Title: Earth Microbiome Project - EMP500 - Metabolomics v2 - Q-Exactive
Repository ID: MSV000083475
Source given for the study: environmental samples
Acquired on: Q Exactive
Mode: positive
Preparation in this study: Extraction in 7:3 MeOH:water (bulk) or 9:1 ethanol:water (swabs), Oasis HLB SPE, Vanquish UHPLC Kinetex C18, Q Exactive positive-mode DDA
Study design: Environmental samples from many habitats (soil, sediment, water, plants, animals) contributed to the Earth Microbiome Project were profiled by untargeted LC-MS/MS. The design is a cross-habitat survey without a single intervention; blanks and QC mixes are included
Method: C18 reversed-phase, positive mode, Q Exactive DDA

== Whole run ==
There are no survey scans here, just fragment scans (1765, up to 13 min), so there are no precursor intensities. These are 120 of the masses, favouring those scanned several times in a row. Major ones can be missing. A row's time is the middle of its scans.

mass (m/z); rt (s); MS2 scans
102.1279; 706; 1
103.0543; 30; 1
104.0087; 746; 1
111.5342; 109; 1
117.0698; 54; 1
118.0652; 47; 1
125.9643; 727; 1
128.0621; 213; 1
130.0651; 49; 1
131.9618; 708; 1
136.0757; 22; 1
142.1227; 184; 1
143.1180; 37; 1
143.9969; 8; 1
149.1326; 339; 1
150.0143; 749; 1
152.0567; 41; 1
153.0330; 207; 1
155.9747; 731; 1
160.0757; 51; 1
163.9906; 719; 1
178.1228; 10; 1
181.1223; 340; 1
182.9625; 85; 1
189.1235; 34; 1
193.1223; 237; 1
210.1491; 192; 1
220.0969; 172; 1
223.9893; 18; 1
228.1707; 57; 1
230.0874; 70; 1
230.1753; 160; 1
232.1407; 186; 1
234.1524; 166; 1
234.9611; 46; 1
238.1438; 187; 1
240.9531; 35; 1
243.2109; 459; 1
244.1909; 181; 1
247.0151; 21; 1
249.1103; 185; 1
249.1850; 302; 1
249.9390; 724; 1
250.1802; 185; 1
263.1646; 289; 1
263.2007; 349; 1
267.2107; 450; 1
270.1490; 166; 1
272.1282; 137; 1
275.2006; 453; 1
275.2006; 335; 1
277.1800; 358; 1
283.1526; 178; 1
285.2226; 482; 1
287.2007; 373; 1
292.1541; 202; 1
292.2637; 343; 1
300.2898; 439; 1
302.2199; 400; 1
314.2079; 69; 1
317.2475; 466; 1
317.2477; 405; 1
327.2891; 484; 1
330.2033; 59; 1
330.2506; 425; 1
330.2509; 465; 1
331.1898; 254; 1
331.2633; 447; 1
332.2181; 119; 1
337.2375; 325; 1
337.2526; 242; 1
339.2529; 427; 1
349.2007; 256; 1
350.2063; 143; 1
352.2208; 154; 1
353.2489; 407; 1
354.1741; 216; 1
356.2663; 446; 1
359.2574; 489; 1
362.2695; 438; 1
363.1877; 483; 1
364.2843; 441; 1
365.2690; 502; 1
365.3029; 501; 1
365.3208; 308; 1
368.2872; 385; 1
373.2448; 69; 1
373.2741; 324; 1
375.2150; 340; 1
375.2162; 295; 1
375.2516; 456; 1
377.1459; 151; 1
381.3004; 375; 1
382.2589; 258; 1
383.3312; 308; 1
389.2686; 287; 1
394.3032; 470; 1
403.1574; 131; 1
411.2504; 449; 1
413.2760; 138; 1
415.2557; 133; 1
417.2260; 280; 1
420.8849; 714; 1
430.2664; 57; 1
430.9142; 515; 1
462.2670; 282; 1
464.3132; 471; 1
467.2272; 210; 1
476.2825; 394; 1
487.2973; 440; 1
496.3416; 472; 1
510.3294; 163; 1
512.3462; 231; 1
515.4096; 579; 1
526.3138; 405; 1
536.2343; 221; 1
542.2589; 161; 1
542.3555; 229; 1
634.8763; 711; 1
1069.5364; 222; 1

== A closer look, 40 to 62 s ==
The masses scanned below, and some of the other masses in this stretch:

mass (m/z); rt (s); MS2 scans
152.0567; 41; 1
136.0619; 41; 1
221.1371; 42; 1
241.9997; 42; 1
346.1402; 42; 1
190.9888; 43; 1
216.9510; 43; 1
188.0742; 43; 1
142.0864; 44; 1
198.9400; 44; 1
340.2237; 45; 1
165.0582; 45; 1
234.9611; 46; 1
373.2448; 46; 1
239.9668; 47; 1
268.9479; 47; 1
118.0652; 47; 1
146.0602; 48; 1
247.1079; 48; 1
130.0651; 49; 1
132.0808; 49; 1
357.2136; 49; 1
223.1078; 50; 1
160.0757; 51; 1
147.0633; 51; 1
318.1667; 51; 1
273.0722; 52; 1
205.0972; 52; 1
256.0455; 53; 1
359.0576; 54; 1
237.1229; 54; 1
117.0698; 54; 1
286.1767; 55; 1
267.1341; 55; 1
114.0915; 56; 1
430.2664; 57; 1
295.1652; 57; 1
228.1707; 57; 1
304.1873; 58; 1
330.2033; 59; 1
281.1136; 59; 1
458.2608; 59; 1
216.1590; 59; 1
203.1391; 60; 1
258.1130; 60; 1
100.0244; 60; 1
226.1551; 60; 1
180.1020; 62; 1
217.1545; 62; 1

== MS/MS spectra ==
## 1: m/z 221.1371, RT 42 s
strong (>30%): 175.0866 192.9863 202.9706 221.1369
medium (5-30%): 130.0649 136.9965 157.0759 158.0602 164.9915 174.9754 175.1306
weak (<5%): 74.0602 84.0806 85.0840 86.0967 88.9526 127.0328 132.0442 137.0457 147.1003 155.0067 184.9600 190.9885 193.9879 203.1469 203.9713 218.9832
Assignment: Mass differences fit CH2O2 to 175.1306.

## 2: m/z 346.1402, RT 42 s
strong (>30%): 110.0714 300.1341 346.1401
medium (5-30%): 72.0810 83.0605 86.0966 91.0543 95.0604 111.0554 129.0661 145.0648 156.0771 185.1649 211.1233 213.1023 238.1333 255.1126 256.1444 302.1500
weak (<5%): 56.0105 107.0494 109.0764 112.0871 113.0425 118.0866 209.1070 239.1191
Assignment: C17H20N3O5+; most likely C17H19N3O5 as [M+H]+. No structure assigned. Class: Carboxylic acids and derivatives.
Assigned peaks:
  m/z 72.0810 C4H10N+
  m/z 83.0605 C4H7N2+
  m/z 86.0966 C5H12N+
  m/z 91.0543 C7H7+
  m/z 95.0604 C5H7N2+
  m/z 107.0494 C7H7O+
  m/z 109.0764 C6H9N2+
  m/z 110.0714 C5H8N3+
  m/z 111.0554 C5H7N2O+
  m/z 112.0871 C5H10N3+
  m/z 118.0866 C5H12NO2+
  m/z 129.0661 C5H9N2O2+
  m/z 145.0648 C10H9O+
  m/z 156.0771 C6H10N3O2+
  m/z 209.1070 C14H13N2+
  m/z 211.1233 C14H15N2+
  m/z 213.1023 C13H13N2O+
  m/z 238.1333 C15H16N3+
  m/z 255.1126 C15H15N2O2+ (loss of C2H5NO3)
  m/z 256.1444 C15H18N3O+ (loss of C2H2O4)
  m/z 300.1341 C16H18N3O3+ (loss of CH2O2)
  m/z 302.1500 C16H20N3O3+ (loss of CO2)
  m/z 346.1401 C17H20N3O5+ precursor

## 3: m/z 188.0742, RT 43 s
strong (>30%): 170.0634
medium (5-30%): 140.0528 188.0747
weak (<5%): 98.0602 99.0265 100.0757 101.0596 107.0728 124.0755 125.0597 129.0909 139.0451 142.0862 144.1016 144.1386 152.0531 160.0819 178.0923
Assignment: The ion is C8H14NO2S+.
Assigned peaks:
  m/z 125.0597 C7H9O2+ (loss of CH5NS)
  m/z 140.0528 C7H10NS+ (loss of CH4O2)
  m/z 152.0531 C8H10NS+ (loss of 2 H2O)
  m/z 170.0634 C8H12NOS+ (loss of H2O)
  m/z 188.0747 C8H14NO2S+ precursor

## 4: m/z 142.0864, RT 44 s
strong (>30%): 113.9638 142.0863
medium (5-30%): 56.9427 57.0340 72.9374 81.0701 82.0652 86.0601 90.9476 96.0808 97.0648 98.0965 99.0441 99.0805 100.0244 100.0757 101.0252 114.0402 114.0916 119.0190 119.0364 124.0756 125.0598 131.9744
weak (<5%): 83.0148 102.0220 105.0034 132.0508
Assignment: The ion is C7H12NO2+.
Assigned peaks:
  m/z 57.0340 C3H5O+ (loss of C4H7NO)
  m/z 81.0701 C6H9+ (loss of CH3NO2)
  m/z 82.0652 C5H8N+ (loss of C2H4O2)
  m/z 86.0601 C4H8NO+ (loss of C3H4O)
  m/z 96.0808 C6H10N+ (loss of CH2O2)
  m/z 97.0648 C6H9O+ (loss of CH3NO)
  m/z 98.0965 C6H12N+ (loss of CO2)
  m/z 99.0441 C5H7O2+ (loss of C2H5N)
  m/z 99.0805 C6H11O+ (loss of HNCO)
  m/z 100.0757 C5H10NO+ (loss of C2H2O)
  m/z 114.0916 C6H12NO+ (loss of CO)
  m/z 124.0756 C7H10NO+ (loss of H2O)
  m/z 125.0598 C7H9O2+ (loss of NH3)
  m/z 142.0863 C7H12NO2+ precursor

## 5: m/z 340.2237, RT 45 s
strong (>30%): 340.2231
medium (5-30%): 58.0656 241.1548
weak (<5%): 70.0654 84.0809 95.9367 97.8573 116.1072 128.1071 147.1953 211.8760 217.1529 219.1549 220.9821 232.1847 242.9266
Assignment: Tentative formulas, best first: C17H30N3O4+, score 0.20. Fragments with one fitting formula: 128.1071 C7H14NO+, 116.1072 C6H14NO+, 84.0809 C5H10N+, 70.0654 C4H8N+, 58.0656 C3H8N+. Commonly read as 84.0809 (lysine or pipecolate immonium), though other structures fit.

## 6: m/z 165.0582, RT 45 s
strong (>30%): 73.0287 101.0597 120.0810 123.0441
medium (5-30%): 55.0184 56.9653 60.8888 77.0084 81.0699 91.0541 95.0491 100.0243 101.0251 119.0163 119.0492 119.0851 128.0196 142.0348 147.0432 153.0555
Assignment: Mass differences fit C2H6O to 119.0163. Fragments with one fitting formula: 101.0597 C5H9O2+, 73.0287 C3H5O2+.

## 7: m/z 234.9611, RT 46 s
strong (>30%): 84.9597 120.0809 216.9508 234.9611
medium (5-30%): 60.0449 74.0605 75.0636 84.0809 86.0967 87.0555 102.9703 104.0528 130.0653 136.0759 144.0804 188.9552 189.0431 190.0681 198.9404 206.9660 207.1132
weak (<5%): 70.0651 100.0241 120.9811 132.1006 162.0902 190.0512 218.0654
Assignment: Reads as inorganic or metal-containing ion. A better scan would help confirm this.

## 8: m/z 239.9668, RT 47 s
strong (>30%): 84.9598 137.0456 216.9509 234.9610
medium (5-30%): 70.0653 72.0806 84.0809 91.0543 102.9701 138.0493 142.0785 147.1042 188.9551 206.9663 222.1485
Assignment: Reads as inorganic or metal-containing ion.

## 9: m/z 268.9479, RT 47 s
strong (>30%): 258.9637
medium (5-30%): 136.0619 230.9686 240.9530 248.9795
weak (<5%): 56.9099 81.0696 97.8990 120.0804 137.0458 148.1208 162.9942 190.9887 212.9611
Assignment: Reads as inorganic or metal-containing ion.

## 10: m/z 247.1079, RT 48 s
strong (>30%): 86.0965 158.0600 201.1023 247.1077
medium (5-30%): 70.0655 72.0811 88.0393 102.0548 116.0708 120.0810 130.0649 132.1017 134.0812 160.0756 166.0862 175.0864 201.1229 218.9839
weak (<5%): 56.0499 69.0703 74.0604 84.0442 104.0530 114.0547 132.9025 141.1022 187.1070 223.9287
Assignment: C13H15N2O3+; most likely C13H14N2O3 as [M+H]+. No structure assigned. Class: Carboxylic acids and derivatives.
Ranked candidates for C13H14N2O3 [M+H]+:
  CC1NC(C(=O)O)CC12C(=O)Nc1ccccc12 (in silico): 0.13
  not listed: 0.87
Assigned peaks:
  m/z 69.0703 C5H9+
  m/z 70.0655 C4H8N+
  m/z 72.0811 C4H10N+
  m/z 88.0393 C3H6NO2+
  m/z 102.0548 C4H8NO2+
  m/z 116.0708 C5H10NO2+
  m/z 120.0810 C8H10N+
  m/z 130.0649 C9H8N+
  m/z 158.0600 C10H8NO+ (loss of C3H7NO2)
  m/z 160.0756 C10H10NO+ (loss of C3H5NO2)
  m/z 166.0862 C9H12NO2+ (loss of C4H3NO)
  m/z 175.0864 C10H11N2O+ (loss of C3H4O2)
  m/z 201.1023 C12H13N2O+ (loss of CH2O2)
  m/z 247.1077 C13H15N2O3+ precursor

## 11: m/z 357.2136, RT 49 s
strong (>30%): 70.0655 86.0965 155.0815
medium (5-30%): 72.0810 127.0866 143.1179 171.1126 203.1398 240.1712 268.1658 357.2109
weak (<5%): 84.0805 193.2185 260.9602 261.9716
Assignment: C16H29N4O5+; most likely C16H28N4O5 as [M+H]+. No structure assigned. Class: Polypeptides.
Ranked candidates for C16H28N4O5 [M+H]+:
  CCC(C)C(NC(=O)CNC(=O)C1CCCN1)C(=O)NC(C)C(=O)O (in silico): 0.08
  CC(C)CC(NC(=O)CNC(=O)C1CCCN1)C(=O)NC(C)C(=O)O (in silico): 0.03
  not listed: 0.89
Assigned peaks:
  m/z 70.0655 C4H8N+
  m/z 72.0810 C4H10N+
  m/z 86.0965 C5H12N+
  m/z 127.0866 C6H11N2O+
  m/z 143.1179 C7H15N2O+
  m/z 155.0815 C7H11N2O2+
  m/z 171.1126 C8H15N2O2+
  m/z 203.1398 C9H19N2O3+
  m/z 240.1712 C12H22N3O2+
  m/z 268.1658 C13H22N3O3+ (loss of C3H7NO2)
  m/z 357.2109 C16H29N4O5+ precursor

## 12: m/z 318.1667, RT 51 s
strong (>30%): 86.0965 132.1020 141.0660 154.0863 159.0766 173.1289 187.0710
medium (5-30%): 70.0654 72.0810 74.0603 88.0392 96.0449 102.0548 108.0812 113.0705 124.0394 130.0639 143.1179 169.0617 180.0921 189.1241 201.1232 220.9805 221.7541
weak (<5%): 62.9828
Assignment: C13H24N3O6+; most likely C13H23N3O6 as [M+H]+. No structure assigned.
Assigned peaks:
  m/z 70.0654 C4H8N+
  m/z 72.0810 C4H10N+
  m/z 74.0603 C3H8NO+
  m/z 86.0965 C5H12N+
  m/z 88.0392 C3H6NO2+
  m/z 96.0449 C5H6NO+
  m/z 102.0548 C4H8NO2+
  m/z 108.0812 C7H10N+
  m/z 113.0705 C5H9N2O+
  m/z 124.0394 C6H6NO2+
  m/z 132.1020 C6H14NO2+
  m/z 141.0660 C6H9N2O2+
  m/z 143.1179 C7H15N2O+
  m/z 154.0863 C8H12NO2+
  m/z 159.0766 C6H11N2O3+
  m/z 169.0617 C7H9N2O3+
  m/z 173.1289 C8H17N2O2+
  m/z 187.0710 C7H11N2O4+
  m/z 189.1241 C8H17N2O3+
  m/z 201.1232 C9H17N2O3+

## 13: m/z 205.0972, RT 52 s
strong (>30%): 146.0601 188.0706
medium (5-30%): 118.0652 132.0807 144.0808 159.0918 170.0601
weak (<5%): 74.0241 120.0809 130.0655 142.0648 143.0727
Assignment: Tryptophan, C11H12N2O2, [M+H]+, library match (level 2). SMILES c1ccc2[nH]cc(CC(N)C(=O)O)c2c1 The spectrum does not separate it from O=C(O)CNCc1c[nH]c2ccccc12. Compound class: Organoheterocyclic compounds / Indoles and derivatives.
Assigned peaks:
  m/z 74.0241 C2H4NO2+
  m/z 118.0652 C8H8N+ (loss of C3H5NO2)
  m/z 130.0655 C9H8N+ (loss of C2H5NO2)
  m/z 132.0807 C9H10N+ (loss of C2H3NO2)
  m/z 142.0648 C10H8N+ (loss of CH5NO2)
  m/z 144.0808 C10H10N+ (loss of CH3NO2)
  m/z 146.0601 C9H8NO+ (loss of C2H5NO)
  m/z 159.0918 C10H11N2+ (loss of CH2O2)
  m/z 170.0601 C11H8NO+ (loss of H2O + NH3)
  m/z 188.0706 C11H10NO2+ (loss of NH3)

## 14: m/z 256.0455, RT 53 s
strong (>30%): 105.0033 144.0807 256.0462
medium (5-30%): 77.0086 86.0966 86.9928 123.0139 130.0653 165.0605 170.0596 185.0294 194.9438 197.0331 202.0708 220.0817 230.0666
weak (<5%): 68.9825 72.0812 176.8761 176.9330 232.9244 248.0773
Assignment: Not annotated.

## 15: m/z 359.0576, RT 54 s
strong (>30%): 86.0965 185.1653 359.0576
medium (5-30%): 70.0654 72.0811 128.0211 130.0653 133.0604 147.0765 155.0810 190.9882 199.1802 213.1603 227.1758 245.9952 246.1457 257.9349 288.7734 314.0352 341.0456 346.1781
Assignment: Mass differences fit CH3NO to 314.0352. Fragments with one fitting formula: 147.0765 C5H11N2O3+, 130.0653 C9H8N+, 86.0965 C5H12N+, 72.0811 C4H10N+, 70.0654 C4H8N+. Commonly read as 86.0965 (leucine or isoleucine immonium), though other structures fit.

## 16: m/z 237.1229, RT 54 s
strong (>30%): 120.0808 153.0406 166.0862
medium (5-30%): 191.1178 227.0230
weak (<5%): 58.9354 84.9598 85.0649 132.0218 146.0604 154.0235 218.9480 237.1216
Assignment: C12H17N2O3+; most likely C12H16N2O3 as [M+H]+. No structure assigned. Class: Carboxylic acids and derivatives.
Ranked candidates for C12H16N2O3 [M+H]+:
  Ala-phe, CC(N)C(=O)NC(Cc1ccccc1)C(=O)O: 0.29
  not listed: 0.71
Assigned peaks:
  m/z 120.0808 C8H10N+
  m/z 166.0862 C9H12NO2+ (loss of C3H5NO)
  m/z 191.1178 C11H15N2O+ (loss of CH2O2)
  m/z 237.1216 C12H17N2O3+ precursor

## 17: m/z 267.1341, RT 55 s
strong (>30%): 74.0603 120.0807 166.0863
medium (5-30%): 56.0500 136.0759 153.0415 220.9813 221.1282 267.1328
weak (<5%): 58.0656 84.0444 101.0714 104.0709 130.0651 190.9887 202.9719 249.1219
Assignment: C13H18N2O4, [M+H]+: H-Thr-Phe-OH or an isomer (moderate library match). CC(O)C(N)C(=O)NC(Cc1ccccc1)C(=O)O. Belongs to Carboxylic acids and derivatives.
Assigned peaks:
  m/z 56.0500 C3H6N+
  m/z 58.0656 C3H8N+
  m/z 74.0603 C3H8NO+
  m/z 84.0444 C4H6NO+
  m/z 101.0714 C4H9N2O+
  m/z 120.0807 C8H10N+
  m/z 136.0759 C8H10NO+
  m/z 166.0863 C9H12NO2+
  m/z 221.1282 C12H17N2O2+ (loss of CH2O2)
  m/z 267.1328 C13H19N2O4+ precursor

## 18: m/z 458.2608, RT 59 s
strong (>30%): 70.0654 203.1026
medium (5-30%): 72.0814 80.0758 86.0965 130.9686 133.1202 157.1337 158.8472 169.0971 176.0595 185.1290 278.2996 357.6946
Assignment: [M+H]+ of C20H35N5O7; a weak lead is CC(C)CC(NC(=O)C(C)NC(=O)C1CCCN1C(=O)C(N)CO)C(=O)NC(C)C(=O)O or something close to it. Class: Polypeptides.
Assigned peaks:
  m/z 70.0654 C4H8N+
  m/z 72.0814 C4H10N+
  m/z 86.0965 C5H12N+
  m/z 157.1337 C8H17N2O+
  m/z 169.0971 C8H13N2O2+
  m/z 185.1290 C9H17N2O2+
  m/z 203.1026 C8H15N2O4+

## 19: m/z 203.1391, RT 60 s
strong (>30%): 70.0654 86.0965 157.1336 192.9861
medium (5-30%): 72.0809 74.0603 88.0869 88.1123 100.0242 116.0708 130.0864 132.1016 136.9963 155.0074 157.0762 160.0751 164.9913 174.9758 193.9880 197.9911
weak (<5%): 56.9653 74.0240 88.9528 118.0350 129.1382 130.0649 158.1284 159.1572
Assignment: C9H19N2O3+; most likely C9H18N2O3 as [M+H]+. No structure assigned.
Assigned peaks:
  m/z 70.0654 C4H8N+
  m/z 72.0809 C4H10N+
  m/z 74.0603 C3H8NO+
  m/z 86.0965 C5H12N+
  m/z 88.1123 C5H14N+
  m/z 116.0708 C5H10NO2+ (loss of C4H9NO)
  m/z 130.0864 C6H12NO2+ (loss of C3H7NO)
  m/z 132.1016 C6H14NO2+ (loss of C3H5NO)
  m/z 157.1336 C8H17N2O+ (loss of CH2O2)

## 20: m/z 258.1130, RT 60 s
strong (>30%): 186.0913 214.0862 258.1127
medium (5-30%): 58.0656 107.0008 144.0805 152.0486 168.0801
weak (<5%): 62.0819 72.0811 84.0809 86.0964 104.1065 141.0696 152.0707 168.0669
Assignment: C15H16NO3+; most likely C15H15NO3 as [M+H]+. No structure assigned.
Ranked candidates for C15H15NO3 [M+H]+:
  O=C(OCCO)c1ccc(Cc2ccccc2)cn1 (in silico): 0.13
  not listed: 0.87
Assigned peaks:
  m/z 58.0656 C3H8N+
  m/z 72.0811 C4H10N+
  m/z 84.0809 C5H10N+
  m/z 144.0805 C10H10N+
  m/z 152.0486 C11H6N+
  m/z 152.0707 C8H10NO2+
  m/z 168.0801 C12H10N+ (loss of C3H6O3)
  m/z 186.0913 C12H12NO+ (loss of C3H4O2)
  m/z 214.0862 C13H12NO2+ (loss of C2H4O)
  m/z 258.1127 C15H16NO3+ precursor

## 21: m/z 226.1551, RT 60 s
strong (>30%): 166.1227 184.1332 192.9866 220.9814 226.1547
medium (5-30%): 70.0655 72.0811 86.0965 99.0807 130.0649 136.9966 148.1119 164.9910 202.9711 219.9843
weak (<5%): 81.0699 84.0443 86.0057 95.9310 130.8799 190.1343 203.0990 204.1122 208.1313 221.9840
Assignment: The ion is C11H20N3O2+. May be an in-source fragment.

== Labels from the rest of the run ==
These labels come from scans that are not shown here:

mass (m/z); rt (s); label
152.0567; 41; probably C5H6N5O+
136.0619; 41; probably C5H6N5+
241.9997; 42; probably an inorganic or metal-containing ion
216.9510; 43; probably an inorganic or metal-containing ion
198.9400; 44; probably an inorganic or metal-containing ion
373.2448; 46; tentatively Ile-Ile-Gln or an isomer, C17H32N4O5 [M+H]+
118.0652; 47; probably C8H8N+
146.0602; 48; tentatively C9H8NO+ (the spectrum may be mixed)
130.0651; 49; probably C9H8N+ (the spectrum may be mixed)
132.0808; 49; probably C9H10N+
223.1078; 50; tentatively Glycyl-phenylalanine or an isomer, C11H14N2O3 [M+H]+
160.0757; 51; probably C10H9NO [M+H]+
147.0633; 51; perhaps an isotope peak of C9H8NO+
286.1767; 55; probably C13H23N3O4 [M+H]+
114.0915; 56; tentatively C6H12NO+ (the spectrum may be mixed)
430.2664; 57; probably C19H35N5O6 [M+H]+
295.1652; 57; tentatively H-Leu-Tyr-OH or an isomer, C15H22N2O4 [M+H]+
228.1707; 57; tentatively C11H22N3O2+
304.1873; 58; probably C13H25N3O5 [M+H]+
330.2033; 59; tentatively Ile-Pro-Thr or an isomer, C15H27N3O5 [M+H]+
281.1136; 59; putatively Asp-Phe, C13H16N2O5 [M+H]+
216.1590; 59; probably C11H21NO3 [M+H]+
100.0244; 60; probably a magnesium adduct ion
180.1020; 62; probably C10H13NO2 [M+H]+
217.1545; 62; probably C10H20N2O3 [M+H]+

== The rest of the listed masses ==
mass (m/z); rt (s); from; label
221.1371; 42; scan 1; unknown
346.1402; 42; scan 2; probably C17H19N3O5 [M+H]+
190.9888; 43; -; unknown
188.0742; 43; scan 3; C8H14NO2S+
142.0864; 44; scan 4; C7H12NO2+
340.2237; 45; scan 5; unknown
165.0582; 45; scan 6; unknown
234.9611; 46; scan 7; probably an inorganic or metal-containing ion
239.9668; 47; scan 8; probably an inorganic or metal-containing ion
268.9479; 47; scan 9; probably an inorganic or metal-containing ion
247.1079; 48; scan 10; probably C13H14N2O3 [M+H]+
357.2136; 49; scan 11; probably C16H28N4O5 [M+H]+
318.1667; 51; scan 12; probably C13H23N3O6 [M+H]+
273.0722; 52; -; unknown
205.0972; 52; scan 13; putatively Tryptophan or an isomer, C11H12N2O2 [M+H]+
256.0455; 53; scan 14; unknown
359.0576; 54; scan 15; unknown
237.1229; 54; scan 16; probably C12H16N2O3 [M+H]+
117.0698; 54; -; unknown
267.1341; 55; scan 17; tentatively H-Thr-Phe-OH or an isomer, C13H18N2O4 [M+H]+
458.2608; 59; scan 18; tentatively CC(C)CC(NC(=O)C(C)NC(=O)C1CCCN1C(=O)C(N)CO)C(=O)NC(C)C(=O)O or an isomer, C20H35N5O7 [M+H]+
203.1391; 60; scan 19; probably C9H18N2O3 [M+H]+
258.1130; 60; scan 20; probably C15H15NO3 [M+H]+
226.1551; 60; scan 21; probably C11H20N3O2+